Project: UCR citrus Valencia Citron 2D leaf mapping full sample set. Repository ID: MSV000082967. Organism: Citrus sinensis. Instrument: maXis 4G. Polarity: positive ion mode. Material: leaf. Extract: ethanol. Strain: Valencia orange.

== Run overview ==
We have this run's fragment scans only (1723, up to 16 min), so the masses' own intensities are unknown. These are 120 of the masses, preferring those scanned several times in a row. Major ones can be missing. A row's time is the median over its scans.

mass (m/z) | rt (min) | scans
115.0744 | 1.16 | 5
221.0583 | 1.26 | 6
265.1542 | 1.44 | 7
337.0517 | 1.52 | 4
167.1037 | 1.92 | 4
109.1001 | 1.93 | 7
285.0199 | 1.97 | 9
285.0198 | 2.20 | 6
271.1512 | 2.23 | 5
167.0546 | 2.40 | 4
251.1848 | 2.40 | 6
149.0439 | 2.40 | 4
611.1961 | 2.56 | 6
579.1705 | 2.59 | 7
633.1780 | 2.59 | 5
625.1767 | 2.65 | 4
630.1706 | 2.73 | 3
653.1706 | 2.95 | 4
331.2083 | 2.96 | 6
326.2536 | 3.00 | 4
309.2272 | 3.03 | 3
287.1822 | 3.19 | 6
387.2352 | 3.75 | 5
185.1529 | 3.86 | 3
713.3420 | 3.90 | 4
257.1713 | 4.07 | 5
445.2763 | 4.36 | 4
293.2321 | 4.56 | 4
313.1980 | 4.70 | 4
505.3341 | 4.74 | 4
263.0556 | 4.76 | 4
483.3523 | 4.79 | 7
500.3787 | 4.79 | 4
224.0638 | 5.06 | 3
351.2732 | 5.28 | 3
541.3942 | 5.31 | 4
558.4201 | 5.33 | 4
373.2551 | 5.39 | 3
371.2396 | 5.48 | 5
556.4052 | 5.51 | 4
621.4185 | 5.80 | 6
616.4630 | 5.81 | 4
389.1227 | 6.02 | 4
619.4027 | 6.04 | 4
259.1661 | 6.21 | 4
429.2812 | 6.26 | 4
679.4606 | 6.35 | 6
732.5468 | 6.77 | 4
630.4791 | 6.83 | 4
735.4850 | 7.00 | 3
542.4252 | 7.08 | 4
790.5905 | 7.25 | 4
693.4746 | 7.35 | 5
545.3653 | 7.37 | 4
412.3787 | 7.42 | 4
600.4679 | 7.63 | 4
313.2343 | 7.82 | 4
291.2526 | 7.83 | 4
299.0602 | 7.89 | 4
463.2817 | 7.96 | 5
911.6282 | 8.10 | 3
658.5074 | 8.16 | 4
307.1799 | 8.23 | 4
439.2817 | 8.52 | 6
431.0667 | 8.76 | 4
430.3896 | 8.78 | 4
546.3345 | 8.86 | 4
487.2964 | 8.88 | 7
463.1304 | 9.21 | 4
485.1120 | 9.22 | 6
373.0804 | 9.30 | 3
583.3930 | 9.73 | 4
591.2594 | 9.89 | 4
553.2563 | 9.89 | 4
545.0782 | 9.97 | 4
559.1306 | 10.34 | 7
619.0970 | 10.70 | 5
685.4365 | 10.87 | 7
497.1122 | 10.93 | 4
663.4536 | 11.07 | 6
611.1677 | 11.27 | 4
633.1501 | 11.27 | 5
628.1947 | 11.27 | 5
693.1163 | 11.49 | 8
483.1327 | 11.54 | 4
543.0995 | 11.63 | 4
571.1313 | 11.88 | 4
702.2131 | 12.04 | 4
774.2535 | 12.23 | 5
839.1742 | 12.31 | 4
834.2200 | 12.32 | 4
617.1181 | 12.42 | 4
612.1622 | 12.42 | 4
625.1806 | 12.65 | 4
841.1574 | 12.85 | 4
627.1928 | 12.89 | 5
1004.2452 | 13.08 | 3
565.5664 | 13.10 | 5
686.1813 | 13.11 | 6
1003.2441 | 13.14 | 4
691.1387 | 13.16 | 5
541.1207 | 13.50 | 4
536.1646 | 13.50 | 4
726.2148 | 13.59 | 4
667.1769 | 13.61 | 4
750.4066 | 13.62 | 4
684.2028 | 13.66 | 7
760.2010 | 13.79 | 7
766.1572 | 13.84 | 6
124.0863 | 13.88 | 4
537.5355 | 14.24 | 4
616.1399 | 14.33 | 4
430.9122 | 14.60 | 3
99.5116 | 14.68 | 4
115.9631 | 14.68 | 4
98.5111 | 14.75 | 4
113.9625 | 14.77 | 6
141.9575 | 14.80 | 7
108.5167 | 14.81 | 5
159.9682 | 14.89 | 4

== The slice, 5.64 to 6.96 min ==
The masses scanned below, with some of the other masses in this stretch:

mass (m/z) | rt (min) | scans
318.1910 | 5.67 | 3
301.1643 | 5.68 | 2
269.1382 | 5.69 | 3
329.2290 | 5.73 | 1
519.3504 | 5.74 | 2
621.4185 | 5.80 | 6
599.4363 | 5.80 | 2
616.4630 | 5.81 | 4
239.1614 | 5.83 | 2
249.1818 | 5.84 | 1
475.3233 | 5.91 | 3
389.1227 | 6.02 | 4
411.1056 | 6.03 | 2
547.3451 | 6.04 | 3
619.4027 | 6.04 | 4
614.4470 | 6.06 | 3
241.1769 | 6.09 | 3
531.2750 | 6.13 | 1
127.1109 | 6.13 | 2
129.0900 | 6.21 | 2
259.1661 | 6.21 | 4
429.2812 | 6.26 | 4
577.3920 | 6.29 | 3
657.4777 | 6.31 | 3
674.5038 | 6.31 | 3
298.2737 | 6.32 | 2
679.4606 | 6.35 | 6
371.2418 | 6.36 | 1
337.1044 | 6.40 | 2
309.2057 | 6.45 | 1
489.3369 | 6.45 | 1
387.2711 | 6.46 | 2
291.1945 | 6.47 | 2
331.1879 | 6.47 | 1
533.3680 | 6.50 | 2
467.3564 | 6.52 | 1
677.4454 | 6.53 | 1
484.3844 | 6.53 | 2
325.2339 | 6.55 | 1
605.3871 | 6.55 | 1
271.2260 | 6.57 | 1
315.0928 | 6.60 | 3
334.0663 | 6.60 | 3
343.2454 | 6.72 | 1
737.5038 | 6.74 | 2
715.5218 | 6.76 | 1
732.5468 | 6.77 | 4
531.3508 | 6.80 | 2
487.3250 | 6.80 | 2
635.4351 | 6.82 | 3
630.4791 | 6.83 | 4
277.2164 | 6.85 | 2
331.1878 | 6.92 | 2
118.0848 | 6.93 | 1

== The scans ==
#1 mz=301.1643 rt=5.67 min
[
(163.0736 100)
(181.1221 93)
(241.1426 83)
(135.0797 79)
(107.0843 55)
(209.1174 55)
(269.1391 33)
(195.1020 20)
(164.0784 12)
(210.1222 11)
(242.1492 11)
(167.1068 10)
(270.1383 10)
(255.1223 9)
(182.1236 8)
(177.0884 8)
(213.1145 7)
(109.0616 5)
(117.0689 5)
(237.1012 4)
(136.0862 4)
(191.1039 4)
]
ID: C15H25O6+; most likely C15H24O6 as [M+H]+. No structure assigned.
Peaks:
- 107.0843: C8H11+ (loss of C7H14O6)
- 117.0689: C9H9+
- 135.0797: C9H11O+ (loss of C6H14O5)
- 163.0736: C10H11O2+
- 167.1068: C10H15O2+ (loss of C5H10O4)
- 181.1221: C11H17O2+ (loss of C4H8O4)
- 195.1020: C11H15O3+ (loss of C4H10O3)
- 209.1174: C12H17O3+ (loss of C3H8O3)
- 241.1426: C13H21O4+ (loss of C2H4O2)
- 255.1223: C13H19O5+ (loss of C2H6O)
- 269.1391: C14H21O5+ (loss of CH4O)

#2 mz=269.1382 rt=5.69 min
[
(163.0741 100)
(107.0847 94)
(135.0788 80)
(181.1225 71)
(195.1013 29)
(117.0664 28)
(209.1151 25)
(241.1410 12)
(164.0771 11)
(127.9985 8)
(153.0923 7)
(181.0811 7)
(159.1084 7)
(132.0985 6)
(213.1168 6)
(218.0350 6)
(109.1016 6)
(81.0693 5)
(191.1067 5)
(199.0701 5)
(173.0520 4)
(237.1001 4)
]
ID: Composition C14H21O5+; not identified further.
Peaks:
- 81.0693: C6H9+ (loss of C8H12O5)
- 107.0847: C8H11+ (loss of C6H10O5)
- 109.1016: C8H13+ (loss of C6H8O5)
- 135.0788: C9H11O+ (loss of C5H10O4)
- 163.0741: C10H11O2+ (loss of C4H10O3)
- 181.1225: C11H17O2+ (loss of C3H4O3)
- 191.1067: C12H15O2+ (loss of C2H6O3)
- 195.1013: C11H15O3+ (loss of C3H6O2)
- 209.1151: C12H17O3+ (loss of C2H4O2)
- 241.1410: C13H21O4+ (loss of CO)

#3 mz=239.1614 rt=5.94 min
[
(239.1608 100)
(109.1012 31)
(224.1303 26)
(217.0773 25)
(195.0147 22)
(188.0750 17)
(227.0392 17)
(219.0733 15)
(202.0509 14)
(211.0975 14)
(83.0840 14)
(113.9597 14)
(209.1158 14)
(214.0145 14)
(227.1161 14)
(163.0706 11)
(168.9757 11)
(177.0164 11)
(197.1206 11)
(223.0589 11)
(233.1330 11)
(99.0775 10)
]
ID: Low-mass fragments fit 83.0840 C6H11+. Formula: undetermined. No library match.

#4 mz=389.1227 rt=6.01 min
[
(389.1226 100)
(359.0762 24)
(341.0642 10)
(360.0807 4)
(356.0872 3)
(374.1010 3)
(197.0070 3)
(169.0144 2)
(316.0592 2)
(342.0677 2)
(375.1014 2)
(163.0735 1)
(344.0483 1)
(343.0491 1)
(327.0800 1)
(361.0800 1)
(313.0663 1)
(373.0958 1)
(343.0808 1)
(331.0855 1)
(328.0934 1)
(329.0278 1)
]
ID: [M+H]+ of 5-Demethylnobiletin (C20H20O8); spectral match. c1cc(-c2cc(=O)c3c(O)c(OC)c(OC)c(OC)c3o2)cc(OC)c1OC. Belongs to Phenylpropanoids and polyketides > Flavonoids.
Peaks:
- 163.0735: C10H11O2+
- 197.0070: C8H5O6+ (loss of C12H16O2)
- 341.0642: C18H13O7+
- 343.0808: C18H15O7+ (loss of C2H6O)
- 359.0762: C18H15O8+ (loss of C2H6)
- 389.1226: C20H21O8+ (precursor)

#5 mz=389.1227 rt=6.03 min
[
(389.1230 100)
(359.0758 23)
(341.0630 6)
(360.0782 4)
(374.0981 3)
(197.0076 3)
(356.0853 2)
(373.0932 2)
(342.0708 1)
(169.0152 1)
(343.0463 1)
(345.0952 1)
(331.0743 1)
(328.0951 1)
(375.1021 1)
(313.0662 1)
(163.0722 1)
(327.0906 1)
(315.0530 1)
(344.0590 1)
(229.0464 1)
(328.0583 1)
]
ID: [M+H]+ of 5-Demethylnobiletin (C20H20O8); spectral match. COc1ccc(-c2cc(=O)c3c(O)c(OC)c(OC)c(OC)c3o2)cc1OC. Belongs to Flavonoids.
Peaks:
- 197.0076: C8H5O6+ (loss of C12H16O2)
- 341.0630: C18H13O7+
- 345.0952: C18H17O7+ (loss of C2H4O)
- 359.0758: C18H15O8+ (loss of C2H6)
- 373.0932: C19H17O8+ (loss of CH4)
- 389.1230: C20H21O8+ (precursor)

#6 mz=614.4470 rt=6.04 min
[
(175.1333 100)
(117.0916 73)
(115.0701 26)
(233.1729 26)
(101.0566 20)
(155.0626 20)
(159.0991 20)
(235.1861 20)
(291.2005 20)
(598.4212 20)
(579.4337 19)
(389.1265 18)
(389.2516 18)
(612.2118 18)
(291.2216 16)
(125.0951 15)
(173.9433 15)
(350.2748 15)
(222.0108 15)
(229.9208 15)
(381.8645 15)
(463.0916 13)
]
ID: Tentative composition C30H64NO11+.

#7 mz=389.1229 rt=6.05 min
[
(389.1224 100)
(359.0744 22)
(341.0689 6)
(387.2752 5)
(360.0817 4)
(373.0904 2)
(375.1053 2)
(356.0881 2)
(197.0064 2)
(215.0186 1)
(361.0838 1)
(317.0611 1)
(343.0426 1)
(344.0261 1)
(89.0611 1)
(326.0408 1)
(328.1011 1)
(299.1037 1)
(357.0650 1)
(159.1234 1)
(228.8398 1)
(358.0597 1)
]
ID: C20H21O8+; most likely C20H20O8 as [M+H]+. No structure assigned.
Peaks:
- 197.0064: C8H5O6+ (loss of C12H16O2)
- 215.0186: C8H7O7+ (loss of C12H14O)
- 359.0744: C18H15O8+ (loss of C2H6)
- 373.0904: C19H17O8+ (loss of CH4)
- 375.1053: C19H19O8+ (loss of CH2)
- 389.1224: C20H21O8+ (precursor)
Chance of each structure for C20H20O8 [M+H]+:
- 10% 5-Demethylnobiletin, COc1ccc(-c2cc(=O)c3c(O)c(OC)c(OC)c(OC)c3o2)cc1OC
- 7% UNII-8YB4C23QVN, COc1ccc(-c2cc(=O)c3c(OC)c(OC)c(O)c(OC)c3o2)cc1OC
- 83% other

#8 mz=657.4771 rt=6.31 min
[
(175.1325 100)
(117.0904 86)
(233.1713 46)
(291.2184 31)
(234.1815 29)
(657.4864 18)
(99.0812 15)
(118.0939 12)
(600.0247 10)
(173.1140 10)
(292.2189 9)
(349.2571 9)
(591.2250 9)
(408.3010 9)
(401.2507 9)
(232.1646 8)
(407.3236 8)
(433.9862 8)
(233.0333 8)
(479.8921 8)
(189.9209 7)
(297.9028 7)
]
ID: [M+H]+ of C33H68O12, probably PPG (11), CC(O)COC(C)COC(C)COC(C)COC(C)COC(C)COC(C)COC(C)COC(C)COC(C)COC(C)CO. Class: Organooxygen compounds.
Peaks:
- 99.0812: C6H11O+
- 117.0904: C6H13O2+
- 175.1325: C9H19O3+
- 349.2571: C18H37O6+
Chance of each structure for C33H68O12 [M+H]+:
- 83% PPG (11), CC(O)COC(C)COC(C)COC(C)COC(C)COC(C)COC(C)COC(C)COC(C)COC(C)COC(C)CO
- 17% other

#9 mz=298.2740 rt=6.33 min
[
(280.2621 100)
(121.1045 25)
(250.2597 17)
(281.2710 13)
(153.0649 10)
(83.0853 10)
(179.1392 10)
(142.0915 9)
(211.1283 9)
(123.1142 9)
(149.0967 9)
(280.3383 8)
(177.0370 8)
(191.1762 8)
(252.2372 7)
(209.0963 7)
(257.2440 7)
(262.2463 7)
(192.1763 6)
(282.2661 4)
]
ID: C18H36NO2+; most likely C18H35NO2 as [M+H]+. No structure assigned.
Peaks:
- 83.0853: C6H11+
- 149.0967: C10H13O+
- 280.2621: C18H34NO+ (loss of H2O)

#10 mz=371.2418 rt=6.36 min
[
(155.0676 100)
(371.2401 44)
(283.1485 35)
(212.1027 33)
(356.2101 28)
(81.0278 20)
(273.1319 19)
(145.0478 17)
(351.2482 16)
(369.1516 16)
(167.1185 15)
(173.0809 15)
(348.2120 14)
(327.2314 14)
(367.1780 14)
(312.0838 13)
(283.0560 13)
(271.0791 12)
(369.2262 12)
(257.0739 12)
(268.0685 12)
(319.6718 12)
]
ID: Low-mass fragments fit 167.1185 C9H15N2O+. Formula: undetermined. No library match.

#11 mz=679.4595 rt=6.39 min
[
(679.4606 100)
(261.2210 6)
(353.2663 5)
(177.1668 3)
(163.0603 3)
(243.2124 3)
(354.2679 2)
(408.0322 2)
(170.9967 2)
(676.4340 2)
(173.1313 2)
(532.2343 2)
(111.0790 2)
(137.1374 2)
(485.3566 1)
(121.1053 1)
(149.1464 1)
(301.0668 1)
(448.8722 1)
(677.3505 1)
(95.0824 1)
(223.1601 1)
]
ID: Elutes with scan 8, and the two masses fit one molecule, C33H68O12, as [M+H]+ there and [M+Na]+ here. So this ion is probably C33H68NaO12+.

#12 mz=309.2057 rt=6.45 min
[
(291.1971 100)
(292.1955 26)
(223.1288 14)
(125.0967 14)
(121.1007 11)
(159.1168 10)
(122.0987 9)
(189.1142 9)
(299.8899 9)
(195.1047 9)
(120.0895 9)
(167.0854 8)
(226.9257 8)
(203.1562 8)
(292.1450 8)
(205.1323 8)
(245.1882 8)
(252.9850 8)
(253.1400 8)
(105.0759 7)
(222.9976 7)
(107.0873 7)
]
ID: Tentative composition C18H29O4+.
Peaks:
- 121.1007: C9H13+ (loss of C9H16O4)
- 125.0967: C8H13O+ (loss of C10H16O3)
- 159.1168: C12H15+ (loss of C6H14O4)
- 167.0854: C13H11+
- 245.1882: C17H25O+ (loss of CH2O2 + H2O)
- 291.1971: C18H27O3+ (loss of H2O)

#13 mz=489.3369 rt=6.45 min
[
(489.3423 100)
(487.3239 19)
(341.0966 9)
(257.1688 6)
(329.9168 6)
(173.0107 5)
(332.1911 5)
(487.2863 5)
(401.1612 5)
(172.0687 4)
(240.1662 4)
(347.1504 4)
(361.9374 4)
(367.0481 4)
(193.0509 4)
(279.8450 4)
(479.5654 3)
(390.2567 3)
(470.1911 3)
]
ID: Tentative composition C24H50NaO8+. Another ion of the same compound would help confirm this.

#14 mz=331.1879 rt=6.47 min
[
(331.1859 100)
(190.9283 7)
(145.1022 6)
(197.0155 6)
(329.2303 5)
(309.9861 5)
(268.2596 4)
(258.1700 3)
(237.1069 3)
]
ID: Tentative composition C18H28NaO4+. Another ion of the same compound would help confirm this.

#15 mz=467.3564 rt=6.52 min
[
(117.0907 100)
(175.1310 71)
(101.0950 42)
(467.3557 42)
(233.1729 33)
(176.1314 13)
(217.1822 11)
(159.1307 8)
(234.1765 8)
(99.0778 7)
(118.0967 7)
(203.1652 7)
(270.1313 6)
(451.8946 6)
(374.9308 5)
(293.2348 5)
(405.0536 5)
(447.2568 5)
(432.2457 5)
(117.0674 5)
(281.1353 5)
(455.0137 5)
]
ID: C24H51O8+; most likely C24H50O8 as [M+H]+. No structure assigned.
Peaks:
- 101.0950: C6H13O+
- 117.0907: C6H13O2+
- 175.1310: C9H19O3+
- 203.1652: C11H23O3+
- 233.1729: C12H25O4+
- 467.3557: C24H51O8+ (precursor)
Chance of each structure for C24H50O8 [M+H]+:
- 21% CCCOC(C)COC(C)COC(C)COC(C)COC(C)COC(C)COC(C)CO
- 79% other

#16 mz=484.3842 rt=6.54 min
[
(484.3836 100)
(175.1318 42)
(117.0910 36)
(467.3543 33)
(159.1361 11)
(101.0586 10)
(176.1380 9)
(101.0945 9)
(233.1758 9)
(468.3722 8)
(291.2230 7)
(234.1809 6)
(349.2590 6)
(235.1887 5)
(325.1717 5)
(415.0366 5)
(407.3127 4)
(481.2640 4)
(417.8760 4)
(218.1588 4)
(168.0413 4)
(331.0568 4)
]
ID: Elutes with scan 15, and the two masses fit one molecule, C24H50O8, as [M+H]+ there and [M+NH4]+ here. The ion is then C24H54NO8+.
Peaks:
- 101.0586: C5H9O2+
- 101.0945: C6H13O+
- 117.0910: C6H13O2+
- 175.1318: C9H19O3+
- 233.1758: C12H25O4+
- 235.1887: C12H27O4+
- 467.3543: C24H51O8+ (loss of NH3)
- 484.3836: C24H54NO8+ (precursor)

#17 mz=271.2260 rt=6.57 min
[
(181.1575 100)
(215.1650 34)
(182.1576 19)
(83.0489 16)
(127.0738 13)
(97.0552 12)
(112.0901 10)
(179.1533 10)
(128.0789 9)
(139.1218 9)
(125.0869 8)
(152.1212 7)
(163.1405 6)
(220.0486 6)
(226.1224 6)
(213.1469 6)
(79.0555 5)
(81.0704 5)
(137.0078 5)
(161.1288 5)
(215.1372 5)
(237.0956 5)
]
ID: Tentative composition C16H31O3+.
Peaks:
- 81.0704: C6H9+ (loss of C10H22O3)
- 83.0489: C5H7O+ (loss of C11H24O2)
- 127.0738: C7H11O2+ (loss of C9H20O)
- 181.1575: C12H21O+ (loss of C4H10O2)
- 213.1469: C12H21O3+ (loss of C4H10)
- 215.1650: C12H23O3+ (loss of C4H8)

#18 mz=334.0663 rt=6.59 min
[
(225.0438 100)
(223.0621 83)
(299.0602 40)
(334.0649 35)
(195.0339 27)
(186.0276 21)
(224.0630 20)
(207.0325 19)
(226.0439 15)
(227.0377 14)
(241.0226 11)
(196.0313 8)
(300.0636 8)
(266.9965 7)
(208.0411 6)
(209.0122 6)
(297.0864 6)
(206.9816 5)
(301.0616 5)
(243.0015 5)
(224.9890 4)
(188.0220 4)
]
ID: Likely siloxane background ion.

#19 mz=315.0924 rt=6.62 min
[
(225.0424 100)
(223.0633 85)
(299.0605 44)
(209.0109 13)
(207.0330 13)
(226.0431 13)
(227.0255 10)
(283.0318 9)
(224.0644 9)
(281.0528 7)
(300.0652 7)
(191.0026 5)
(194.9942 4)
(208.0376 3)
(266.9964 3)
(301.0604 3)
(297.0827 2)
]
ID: Likely siloxane background ion.

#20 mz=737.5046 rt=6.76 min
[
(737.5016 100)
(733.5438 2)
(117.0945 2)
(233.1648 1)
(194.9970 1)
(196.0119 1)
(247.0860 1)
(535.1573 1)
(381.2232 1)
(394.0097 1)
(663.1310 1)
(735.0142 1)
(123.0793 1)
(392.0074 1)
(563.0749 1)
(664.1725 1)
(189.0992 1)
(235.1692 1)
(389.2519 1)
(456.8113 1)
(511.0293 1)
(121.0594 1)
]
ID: Composition C36H74NaO13+; not identified further. Another ion of the same compound would help confirm this.

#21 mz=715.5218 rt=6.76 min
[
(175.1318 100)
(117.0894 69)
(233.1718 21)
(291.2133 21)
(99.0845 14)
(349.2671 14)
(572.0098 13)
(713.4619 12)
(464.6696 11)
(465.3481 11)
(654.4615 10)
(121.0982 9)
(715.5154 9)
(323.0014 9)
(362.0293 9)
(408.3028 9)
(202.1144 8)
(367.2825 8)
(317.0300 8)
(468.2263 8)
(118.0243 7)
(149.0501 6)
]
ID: [M+H]+ of C36H74O13, probably PPG (12), CC(O)COC(C)COC(C)COC(C)COC(C)COC(C)COC(C)COC(C)COC(C)COC(C)COC(C)COC(C)CO. Class: Organooxygen compounds.
Peaks:
- 117.0894: C6H13O2+
- 175.1318: C9H19O3+
- 291.2133: C15H31O5+
- 367.2825: C22H39O4+
- 715.5154: C36H75O13+ (precursor)
Chance of each structure for C36H74O13 [M+H]+:
- 83% PPG (12), CC(O)COC(C)COC(C)COC(C)COC(C)COC(C)COC(C)COC(C)COC(C)COC(C)COC(C)COC(C)CO
- 17% other

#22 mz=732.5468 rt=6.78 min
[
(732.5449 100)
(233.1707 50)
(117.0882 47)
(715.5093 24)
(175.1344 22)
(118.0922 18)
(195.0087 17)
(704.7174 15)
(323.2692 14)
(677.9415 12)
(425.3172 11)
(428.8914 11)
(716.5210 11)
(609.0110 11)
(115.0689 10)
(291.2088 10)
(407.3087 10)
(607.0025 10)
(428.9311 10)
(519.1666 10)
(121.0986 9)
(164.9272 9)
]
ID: Comes out with scan 21, and the two masses fit one molecule, C36H74O13, as [M+H]+ there and [M+NH4]+ here. The ion is then C36H78NO13+.

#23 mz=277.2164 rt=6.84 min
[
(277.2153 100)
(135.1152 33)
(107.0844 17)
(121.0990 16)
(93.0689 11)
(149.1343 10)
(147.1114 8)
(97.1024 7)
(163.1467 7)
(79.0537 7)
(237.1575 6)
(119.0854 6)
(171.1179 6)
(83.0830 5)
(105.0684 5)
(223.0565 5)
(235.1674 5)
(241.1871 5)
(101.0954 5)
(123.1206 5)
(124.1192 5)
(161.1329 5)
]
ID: Composition C18H29O2+; not identified further.
Peaks:
- 79.0537: C6H7+ (loss of C12H22O2)
- 93.0689: C7H9+ (loss of C11H20O2)
- 101.0954: C6H13O+ (loss of C12H16O)
- 105.0684: C8H9+ (loss of C10H20O2)
- 107.0844: C8H11+ (loss of C10H18O2)
- 119.0854: C9H11+ (loss of C9H18O2)
- 135.1152: C10H15+ (loss of C8H14O2)
- 161.1329: C12H17+ (loss of C6H12O2)
- 163.1467: C12H19+ (loss of C6H10O2)
- 235.1674: C15H23O2+ (loss of C3H6)
- 277.2153: C18H29O2+ (precursor)

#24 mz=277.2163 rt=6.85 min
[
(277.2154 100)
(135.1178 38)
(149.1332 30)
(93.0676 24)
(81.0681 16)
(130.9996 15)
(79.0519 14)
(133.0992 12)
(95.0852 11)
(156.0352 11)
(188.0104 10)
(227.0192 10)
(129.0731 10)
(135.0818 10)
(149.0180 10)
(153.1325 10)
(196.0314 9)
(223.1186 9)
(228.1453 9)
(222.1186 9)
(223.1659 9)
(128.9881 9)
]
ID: Composition C18H29O2+; not identified further.

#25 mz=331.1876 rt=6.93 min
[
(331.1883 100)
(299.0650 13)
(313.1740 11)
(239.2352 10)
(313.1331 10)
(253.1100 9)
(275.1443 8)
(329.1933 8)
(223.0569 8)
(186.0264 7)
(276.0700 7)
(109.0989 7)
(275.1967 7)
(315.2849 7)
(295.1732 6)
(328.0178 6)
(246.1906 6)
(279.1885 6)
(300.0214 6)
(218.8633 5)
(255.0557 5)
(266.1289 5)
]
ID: Tentative composition C18H28NaO4+. Another ion of the same compound would help confirm this.

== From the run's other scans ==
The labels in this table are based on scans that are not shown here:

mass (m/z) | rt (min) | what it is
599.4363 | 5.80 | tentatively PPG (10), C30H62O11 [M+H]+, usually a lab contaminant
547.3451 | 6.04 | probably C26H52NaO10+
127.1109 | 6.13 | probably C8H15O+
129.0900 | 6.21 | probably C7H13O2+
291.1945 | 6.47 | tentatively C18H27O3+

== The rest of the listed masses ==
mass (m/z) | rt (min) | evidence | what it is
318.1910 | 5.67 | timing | probably [M+NH4]+ of the molecule that gives 301.1643 (C15H24O6)
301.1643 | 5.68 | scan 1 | probably C15H24O6 [M+H]+
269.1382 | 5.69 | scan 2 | C14H21O5+
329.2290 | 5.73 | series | likely an ethoxylated polymer, one of a series with steps of C2H4O
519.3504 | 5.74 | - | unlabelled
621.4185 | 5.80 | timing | probably [M+Na]+ of the molecule that gives 599.4363 (tentatively PPG (10)), usually a lab contaminant
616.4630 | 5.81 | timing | probably [M+NH4]+ of the molecule that gives 599.4363 (tentatively PPG (10)), usually a lab contaminant
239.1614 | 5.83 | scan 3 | unlabelled
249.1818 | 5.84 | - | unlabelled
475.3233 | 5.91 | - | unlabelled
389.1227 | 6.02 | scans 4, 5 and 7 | putatively 5-Demethylnobiletin, C20H20O8 [M+H]+
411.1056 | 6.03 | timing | probably [M+Na]+ of the molecule that gives 389.1227 (putatively 5-Demethylnobiletin)
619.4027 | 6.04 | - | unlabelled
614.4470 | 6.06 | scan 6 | tentatively C30H64NO11+
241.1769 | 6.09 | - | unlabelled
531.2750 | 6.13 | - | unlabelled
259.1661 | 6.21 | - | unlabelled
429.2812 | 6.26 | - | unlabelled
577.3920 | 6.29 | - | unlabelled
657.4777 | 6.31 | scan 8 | likely PPG (11), C33H68O12 [M+H]+, usually a lab contaminant
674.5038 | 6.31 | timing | probably [M+NH4]+ of the molecule that gives 657.4777 (likely PPG (11)), usually a lab contaminant
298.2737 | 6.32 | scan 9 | probably C18H35NO2 [M+H]+
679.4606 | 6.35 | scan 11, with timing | probably [M+Na]+ of the molecule that gives 657.4777 (likely PPG (11)), usually a lab contaminant
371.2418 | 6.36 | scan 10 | unlabelled
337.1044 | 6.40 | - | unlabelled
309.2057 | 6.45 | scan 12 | tentatively C18H29O4+
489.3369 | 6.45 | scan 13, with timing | probably [M+Na]+ of the molecule that gives 467.3564 (C24H50O8)
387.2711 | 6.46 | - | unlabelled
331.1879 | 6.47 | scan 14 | tentatively C18H28NaO4+
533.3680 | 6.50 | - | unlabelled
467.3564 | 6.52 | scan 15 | probably C24H50O8 [M+H]+
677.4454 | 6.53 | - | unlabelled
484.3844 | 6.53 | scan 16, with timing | probably [M+NH4]+ of the molecule that gives 467.3564 (C24H50O8)
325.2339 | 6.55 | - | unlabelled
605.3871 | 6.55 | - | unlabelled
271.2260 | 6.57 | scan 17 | tentatively C16H31O3+
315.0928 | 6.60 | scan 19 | probably a siloxane background ion
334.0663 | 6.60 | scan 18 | probably a siloxane background ion
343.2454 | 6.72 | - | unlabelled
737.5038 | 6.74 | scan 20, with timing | probably [M+Na]+ of the molecule that gives 715.5218 (likely PPG (12)), usually a lab contaminant
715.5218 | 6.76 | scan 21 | likely PPG (12), C36H74O13 [M+H]+, usually a lab contaminant
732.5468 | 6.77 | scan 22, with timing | probably [M+NH4]+ of the molecule that gives 715.5218 (likely PPG (12)), usually a lab contaminant
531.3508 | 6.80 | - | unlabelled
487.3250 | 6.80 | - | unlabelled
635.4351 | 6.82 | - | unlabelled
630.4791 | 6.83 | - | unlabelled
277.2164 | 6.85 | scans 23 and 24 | C18H29O2+
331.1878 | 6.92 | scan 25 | tentatively C18H28NaO4+
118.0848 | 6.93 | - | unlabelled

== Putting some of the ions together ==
- At 5.68 min, 2 masses probably come from one molecule, C15H24O6: 301.1643 [M+H]+ and 318.1910 [M+NH4]+.
- At 5.80 min, 3 masses probably come from one molecule, tentatively PPG (10) (C30H62O11), usually a lab contaminant: 599.4363 [M+H]+, 621.4185 [M+Na]+ and 616.4630 [M+NH4]+.
- At 6.02 min, 2 masses probably come from one molecule, putatively 5-Demethylnobiletin (C20H20O8): 389.1227 [M+H]+ and 411.1056 [M+Na]+.
- At 6.31 min, 3 masses probably come from one molecule, likely PPG (11) (C33H68O12), usually a lab contaminant: 657.4777 [M+H]+, 679.4606 [M+Na]+ and 674.5038 [M+NH4]+.
- At 6.52 min, 3 masses probably come from one molecule, C24H50O8: 467.3564 [M+H]+, 489.3369 [M+Na]+ and 484.3844 [M+NH4]+.
- At 6.76 min, 3 masses probably come from one molecule, likely PPG (12) (C36H74O13), usually a lab contaminant: 715.5218 [M+H]+, 737.5038 [M+Na]+ and 732.5468 [M+NH4]+.